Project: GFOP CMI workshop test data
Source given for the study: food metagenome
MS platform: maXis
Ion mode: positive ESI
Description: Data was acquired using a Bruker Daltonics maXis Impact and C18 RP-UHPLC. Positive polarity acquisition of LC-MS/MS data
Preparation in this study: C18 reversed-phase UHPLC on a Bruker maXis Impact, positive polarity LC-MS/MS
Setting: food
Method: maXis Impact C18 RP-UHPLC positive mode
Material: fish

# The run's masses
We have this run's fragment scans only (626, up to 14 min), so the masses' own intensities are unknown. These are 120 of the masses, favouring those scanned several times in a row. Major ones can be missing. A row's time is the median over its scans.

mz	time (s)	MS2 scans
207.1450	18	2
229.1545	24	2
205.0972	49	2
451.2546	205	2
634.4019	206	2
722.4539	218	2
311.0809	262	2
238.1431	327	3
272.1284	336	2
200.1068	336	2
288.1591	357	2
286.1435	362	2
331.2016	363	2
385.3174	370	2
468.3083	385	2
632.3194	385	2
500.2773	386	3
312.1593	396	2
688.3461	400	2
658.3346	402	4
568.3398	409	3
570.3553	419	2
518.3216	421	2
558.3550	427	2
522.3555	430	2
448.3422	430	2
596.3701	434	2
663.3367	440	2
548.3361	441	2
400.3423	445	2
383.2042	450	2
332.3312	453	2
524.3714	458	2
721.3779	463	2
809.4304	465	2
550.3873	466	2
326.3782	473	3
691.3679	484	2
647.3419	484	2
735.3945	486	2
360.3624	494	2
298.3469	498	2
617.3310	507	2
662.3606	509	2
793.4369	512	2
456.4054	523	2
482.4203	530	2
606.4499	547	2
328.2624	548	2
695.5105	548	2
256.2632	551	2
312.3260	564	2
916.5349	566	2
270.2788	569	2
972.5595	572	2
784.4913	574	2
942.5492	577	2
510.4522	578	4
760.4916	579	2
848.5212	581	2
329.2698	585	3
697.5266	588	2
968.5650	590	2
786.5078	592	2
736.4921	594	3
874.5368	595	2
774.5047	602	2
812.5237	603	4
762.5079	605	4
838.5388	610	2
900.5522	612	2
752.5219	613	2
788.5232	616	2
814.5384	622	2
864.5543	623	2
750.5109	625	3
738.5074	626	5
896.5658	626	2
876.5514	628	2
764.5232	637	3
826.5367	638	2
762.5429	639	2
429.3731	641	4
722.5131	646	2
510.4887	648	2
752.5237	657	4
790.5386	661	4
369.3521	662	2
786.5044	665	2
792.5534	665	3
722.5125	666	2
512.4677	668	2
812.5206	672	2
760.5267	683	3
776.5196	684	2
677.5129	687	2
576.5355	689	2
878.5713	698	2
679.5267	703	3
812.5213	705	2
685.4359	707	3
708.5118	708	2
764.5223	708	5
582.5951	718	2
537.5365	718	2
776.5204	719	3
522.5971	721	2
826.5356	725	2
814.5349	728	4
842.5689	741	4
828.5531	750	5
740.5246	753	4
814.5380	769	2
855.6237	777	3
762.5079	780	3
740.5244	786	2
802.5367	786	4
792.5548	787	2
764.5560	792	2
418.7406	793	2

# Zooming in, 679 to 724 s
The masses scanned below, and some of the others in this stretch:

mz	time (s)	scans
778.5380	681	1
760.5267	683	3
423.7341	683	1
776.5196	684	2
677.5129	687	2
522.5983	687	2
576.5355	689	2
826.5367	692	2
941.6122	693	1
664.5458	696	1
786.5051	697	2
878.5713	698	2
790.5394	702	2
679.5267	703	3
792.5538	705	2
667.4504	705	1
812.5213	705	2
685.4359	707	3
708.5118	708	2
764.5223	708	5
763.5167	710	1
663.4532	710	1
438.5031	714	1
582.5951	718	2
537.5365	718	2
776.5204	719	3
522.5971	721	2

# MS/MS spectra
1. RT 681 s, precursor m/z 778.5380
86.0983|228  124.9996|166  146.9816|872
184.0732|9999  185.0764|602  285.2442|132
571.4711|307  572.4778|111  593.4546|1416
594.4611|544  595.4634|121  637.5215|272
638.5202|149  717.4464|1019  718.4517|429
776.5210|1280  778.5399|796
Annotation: C44H77NO8P+; most likely C44H76NO8P as [M+H]+. No structure assigned. Likely class: Glycerophospholipids.
Assigned peaks:
- 593.4546 C32H66O7P+
- 778.5399 C44H77NO8P+ precursor

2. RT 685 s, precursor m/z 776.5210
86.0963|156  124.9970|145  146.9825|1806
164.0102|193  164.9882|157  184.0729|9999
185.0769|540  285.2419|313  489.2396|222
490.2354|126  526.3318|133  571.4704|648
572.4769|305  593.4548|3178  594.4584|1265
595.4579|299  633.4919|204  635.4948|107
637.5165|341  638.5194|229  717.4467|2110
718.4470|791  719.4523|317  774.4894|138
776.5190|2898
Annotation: Tentative composition C42H76NNaO8P+. Likely class: Glycerophospholipids.
Assigned peaks:
- 146.9825 C2H5NaO4P+
- 571.4704 C35H64NaO4+
- 717.4467 C39H67NaO8P+ (loss of C3H9N)
- 776.5190 C42H76NNaO8P+ precursor

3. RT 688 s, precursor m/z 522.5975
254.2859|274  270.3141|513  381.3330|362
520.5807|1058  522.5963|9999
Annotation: Composition C36H76N+; not identified further.

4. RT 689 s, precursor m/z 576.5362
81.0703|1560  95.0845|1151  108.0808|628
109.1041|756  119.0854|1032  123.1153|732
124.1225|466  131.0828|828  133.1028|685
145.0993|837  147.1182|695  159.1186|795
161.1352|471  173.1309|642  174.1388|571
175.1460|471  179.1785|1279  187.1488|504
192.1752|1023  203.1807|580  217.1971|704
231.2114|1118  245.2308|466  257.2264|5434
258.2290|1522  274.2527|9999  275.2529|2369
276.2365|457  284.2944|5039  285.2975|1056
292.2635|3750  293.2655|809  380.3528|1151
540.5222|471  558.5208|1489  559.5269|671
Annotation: C37H70NO3+; most likely C37H69NO3 as [M+H]+. No structure assigned. Likely class: Sphingolipids.
Assigned peaks:
- 81.0703 C6H9+
- 108.0808 C7H10N+
- 119.0854 C9H11+
- 187.1488 C14H19+
- 192.1752 C13H22N+
- 231.2114 C17H27+
- 257.2264 C19H29+
- 274.2527 C19H32N+
- 284.2944 C18H38NO+
- 292.2635 C19H34NO+
- 380.3528 C24H46NO2+

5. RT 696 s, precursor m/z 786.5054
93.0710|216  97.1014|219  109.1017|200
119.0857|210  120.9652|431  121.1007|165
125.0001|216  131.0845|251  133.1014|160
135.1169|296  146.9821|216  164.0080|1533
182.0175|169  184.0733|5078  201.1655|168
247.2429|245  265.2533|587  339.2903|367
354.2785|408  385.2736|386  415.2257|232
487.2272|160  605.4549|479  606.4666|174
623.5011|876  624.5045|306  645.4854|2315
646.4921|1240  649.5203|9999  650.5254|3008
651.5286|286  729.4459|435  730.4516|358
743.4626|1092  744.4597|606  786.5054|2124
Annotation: Tentative composition C43H74NNaO8P+. Likely class: Glycerophospholipids.
Assigned peaks:
- 164.0080 C2H8NNaO4P+
- 265.2533 C18H33O+
- 354.2785 C24H36NO+
- 645.4854 C41H66NaO4+
- 649.5203 C39H72NO4P+•
- 729.4459 C40H67NaO8P+ (loss of C3H7N)
- 743.4626 C41H69NaO8P+ (loss of C2H5N)
- 744.4597 C40H68NNaO8P+ (loss of C3H6)
- 786.5054 C43H74NNaO8P+ precursor

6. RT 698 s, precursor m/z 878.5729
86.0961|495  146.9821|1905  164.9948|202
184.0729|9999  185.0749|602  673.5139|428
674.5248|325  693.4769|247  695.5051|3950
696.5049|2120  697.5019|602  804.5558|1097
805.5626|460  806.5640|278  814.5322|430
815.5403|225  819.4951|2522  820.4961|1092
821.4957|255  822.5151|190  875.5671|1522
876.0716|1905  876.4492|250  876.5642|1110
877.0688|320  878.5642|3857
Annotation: A weak lead: PC 44:12, C52H80NO8P, [M+H]+.
Assigned peaks:
- 86.0961 C5H12N+
- 695.5051 C47H67O4+
- 819.4951 C49H72O8P+ (loss of C3H9N)
- 878.5642 C52H81NO8P+ precursor

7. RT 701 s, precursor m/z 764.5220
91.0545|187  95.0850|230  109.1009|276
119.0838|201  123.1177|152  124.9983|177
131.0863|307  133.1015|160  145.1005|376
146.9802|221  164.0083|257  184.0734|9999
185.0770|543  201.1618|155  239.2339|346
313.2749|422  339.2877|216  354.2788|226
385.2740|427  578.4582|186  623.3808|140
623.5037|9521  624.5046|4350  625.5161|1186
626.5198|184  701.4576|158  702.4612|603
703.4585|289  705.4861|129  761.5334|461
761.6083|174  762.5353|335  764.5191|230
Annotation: Composition C43H75NO8P+; not identified further. Likely class: Glycerophospholipids.
Assigned peaks:
- 313.2749 C19H37O3+
- 385.2740 C25H37O3+
- 623.5037 C41H67O4+
- 764.5191 C43H75NO8P+ precursor

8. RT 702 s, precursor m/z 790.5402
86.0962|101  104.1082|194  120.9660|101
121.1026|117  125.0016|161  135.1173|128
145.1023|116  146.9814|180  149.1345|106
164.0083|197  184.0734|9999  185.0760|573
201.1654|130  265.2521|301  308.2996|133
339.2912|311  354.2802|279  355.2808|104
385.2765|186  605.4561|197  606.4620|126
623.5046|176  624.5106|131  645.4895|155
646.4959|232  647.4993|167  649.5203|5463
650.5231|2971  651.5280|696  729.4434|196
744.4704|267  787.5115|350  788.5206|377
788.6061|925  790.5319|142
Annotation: Composition C45H77NO8P+; not identified further. Likely class: Glycerophospholipids.
Assigned peaks:
- 649.5203 C43H69O4+
- 790.5319 C45H77NO8P+ precursor

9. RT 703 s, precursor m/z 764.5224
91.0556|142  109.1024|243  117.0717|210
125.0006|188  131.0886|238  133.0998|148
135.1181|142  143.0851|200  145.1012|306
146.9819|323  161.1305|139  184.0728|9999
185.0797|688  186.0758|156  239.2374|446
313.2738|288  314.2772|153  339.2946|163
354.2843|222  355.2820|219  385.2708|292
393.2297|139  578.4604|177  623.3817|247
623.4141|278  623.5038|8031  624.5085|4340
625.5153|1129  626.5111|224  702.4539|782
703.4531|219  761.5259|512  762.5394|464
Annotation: Composition C43H75NO8P+; not identified further. Likely class: Glycerophospholipids.
Assigned peaks:
- 239.2374 C16H31O+
- 623.5038 C41H67O4+

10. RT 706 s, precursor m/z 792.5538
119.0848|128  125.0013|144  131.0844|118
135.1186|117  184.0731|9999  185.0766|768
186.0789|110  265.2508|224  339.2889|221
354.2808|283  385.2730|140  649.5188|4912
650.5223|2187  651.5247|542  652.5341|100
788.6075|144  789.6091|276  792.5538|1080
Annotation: Composition C45H79NO8P+; not identified further. Likely class: Glycerophospholipids.

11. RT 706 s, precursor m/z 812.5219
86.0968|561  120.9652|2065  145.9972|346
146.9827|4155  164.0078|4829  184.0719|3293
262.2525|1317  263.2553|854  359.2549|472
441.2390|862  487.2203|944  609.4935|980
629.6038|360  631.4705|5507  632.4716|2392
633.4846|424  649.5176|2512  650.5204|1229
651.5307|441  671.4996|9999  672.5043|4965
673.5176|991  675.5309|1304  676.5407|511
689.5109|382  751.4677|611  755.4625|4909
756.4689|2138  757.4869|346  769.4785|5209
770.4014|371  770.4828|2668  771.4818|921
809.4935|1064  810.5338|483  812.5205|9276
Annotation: Composition C45H76NNaO8P+; not identified further. Likely class: Glycerophospholipids.
Assigned peaks:
- 86.0968 C5H12N+
- 146.9827 C2H5NaO4P+
- 164.0078 C2H8NNaO4P+
- 262.2525 C18H32N+
- 359.2549 C21H36NaO3+
- 651.5307 C41H72NaO4+
- 675.5309 C43H72NaO4+
- 751.4677 C43H69NaO7P+ (loss of C2H7NO)
- 755.4625 C42H69NaO8P+ (loss of C3H7N)
- 756.4689 C42H70NaO8P+•
- 769.4785 C43H71NaO8P+ (loss of C2H5N)
- 812.5205 C45H76NNaO8P+ precursor

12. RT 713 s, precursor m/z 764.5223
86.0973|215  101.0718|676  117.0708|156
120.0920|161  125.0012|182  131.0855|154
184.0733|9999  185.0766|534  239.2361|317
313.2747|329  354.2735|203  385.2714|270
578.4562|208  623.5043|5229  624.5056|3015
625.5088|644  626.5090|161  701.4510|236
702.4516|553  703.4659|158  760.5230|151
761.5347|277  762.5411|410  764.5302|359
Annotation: Composition C43H75NO8P+; not identified further. Likely class: Glycerophospholipids.
Assigned peaks:
- 623.5043 C41H67O4+
- 702.4516 C40H65NO7P+
- 764.5302 C43H75NO8P+ precursor

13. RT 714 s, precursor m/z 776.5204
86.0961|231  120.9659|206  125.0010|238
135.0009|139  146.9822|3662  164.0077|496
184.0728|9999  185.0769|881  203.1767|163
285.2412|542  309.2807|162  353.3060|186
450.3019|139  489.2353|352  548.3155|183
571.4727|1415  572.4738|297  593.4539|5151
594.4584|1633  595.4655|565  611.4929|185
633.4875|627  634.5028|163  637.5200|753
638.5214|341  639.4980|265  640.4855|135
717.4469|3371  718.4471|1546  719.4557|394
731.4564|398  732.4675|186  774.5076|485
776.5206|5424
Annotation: Tentative composition C42H76NNaO8P+. Likely class: Glycerophospholipids.
Assigned peaks:
- 146.9822 C2H5NaO4P+
- 164.0077 C2H8NNaO4P+
- 571.4727 C37H63O4+
- 717.4469 C39H67NaO8P+ (loss of C3H9N)
- 776.5206 C42H76NNaO8P+ precursor

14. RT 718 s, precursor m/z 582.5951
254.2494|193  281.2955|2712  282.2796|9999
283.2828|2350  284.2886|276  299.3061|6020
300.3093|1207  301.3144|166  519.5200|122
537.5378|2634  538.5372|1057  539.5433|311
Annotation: [M+NH4]+ of C36H72N2O2; probably N-[2-(hexadecanoylamino)ethyl]octadecanamide, CCCCCCCCCCCCCCCCCC(=O)NCCNC(=O)CCCCCCCCCCCCCCC or a near isomer.
Assigned peaks:
- 281.2955 C18H37N2+
- 282.2796 C18H36NO+
- 299.3061 C18H39N2O+
- 537.5378 C34H69N2O2+ (loss of C2H7N)

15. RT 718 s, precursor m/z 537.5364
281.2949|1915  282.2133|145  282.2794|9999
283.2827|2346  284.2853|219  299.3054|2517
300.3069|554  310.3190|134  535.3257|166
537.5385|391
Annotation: Tentatively N-[2-(hexadecanoylamino)ethyl]hexadecanamide, CCCCCCCCCCCCCCCC(=O)NCCNC(=O)CCCCCCCCCCCCCCC or a related isomer (C34H68N2O2, [M+H]+). Likely class: Fatty Acyls.
Assigned peaks:
- 281.2949 C18H37N2+
- 282.2794 C18H36NO+
- 299.3054 C18H39N2O+
- 537.5385 C34H69N2O2+ precursor

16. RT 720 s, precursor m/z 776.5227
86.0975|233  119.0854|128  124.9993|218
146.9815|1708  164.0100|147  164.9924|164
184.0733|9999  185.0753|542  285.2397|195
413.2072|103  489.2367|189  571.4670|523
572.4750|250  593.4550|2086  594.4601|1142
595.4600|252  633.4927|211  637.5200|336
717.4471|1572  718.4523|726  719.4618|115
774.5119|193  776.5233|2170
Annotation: Tentative composition C42H76NNaO8P+. Likely class: Glycerophospholipids.
Assigned peaks:
- 146.9815 C2H5NaO4P+
- 717.4471 C39H67NaO8P+ (loss of C3H9N)
- 776.5233 C42H76NNaO8P+ precursor

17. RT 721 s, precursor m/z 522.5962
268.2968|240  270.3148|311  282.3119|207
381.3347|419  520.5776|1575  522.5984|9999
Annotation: Tentative composition C36H76N+.

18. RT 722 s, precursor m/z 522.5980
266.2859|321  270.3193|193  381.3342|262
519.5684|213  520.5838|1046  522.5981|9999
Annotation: Composition C36H76N+; not identified further.

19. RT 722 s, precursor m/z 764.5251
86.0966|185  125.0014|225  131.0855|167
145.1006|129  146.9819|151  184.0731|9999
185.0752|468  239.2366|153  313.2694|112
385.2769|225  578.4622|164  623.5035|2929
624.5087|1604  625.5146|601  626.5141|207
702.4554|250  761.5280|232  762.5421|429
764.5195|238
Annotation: Composition C43H75NO8P+; not identified further. Likely class: Glycerophospholipids.
Assigned peaks:
- 623.5035 C41H67O4+
- 764.5195 C43H75NO8P+ precursor

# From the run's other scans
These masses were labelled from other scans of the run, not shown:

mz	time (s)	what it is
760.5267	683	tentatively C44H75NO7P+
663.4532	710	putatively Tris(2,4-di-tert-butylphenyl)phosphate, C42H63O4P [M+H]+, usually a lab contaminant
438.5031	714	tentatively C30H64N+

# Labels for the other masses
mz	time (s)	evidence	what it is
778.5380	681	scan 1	probably C44H76NO8P [M+H]+
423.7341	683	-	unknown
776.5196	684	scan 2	tentatively C42H76NNaO8P+
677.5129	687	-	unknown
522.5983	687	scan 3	probably C36H76N+
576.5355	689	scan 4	probably C37H69NO3 [M+H]+
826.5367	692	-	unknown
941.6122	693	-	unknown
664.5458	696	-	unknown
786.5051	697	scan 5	tentatively C43H74NNaO8P+
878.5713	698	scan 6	tentatively PC 44:12, C52H80NO8P [M+H]+
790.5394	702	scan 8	C45H77NO8P+
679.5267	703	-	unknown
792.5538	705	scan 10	C45H79NO8P+
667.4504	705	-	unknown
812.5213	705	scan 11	C45H76NNaO8P+
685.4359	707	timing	probably [M+Na]+ of the molecule that gives 663.4532 (putatively Tris(2,4-di-tert-butylphenyl)phosphate), usually a lab contaminant
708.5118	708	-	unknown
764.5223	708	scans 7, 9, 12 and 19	C43H75NO8P+
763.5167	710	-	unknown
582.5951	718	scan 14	likely N-[2-(hexadecanoylamino)ethyl]octadecanamide or an isomer, C36H72N2O2 [M+NH4]+, usually a lab contaminant
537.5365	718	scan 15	tentatively N-[2-(hexadecanoylamino)ethyl]hexadecanamide or an isomer, C34H68N2O2 [M+H]+, usually a lab contaminant
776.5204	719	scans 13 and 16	tentatively C42H76NNaO8P+
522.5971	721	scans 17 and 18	tentatively C36H76N+

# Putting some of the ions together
- At 710 s, 2 masses probably come from one molecule, putatively Tris(2,4-di-tert-butylphenyl)phosphate (C42H63O4P), usually a lab contaminant: 663.4532 [M+H]+ and 685.4359 [M+Na]+.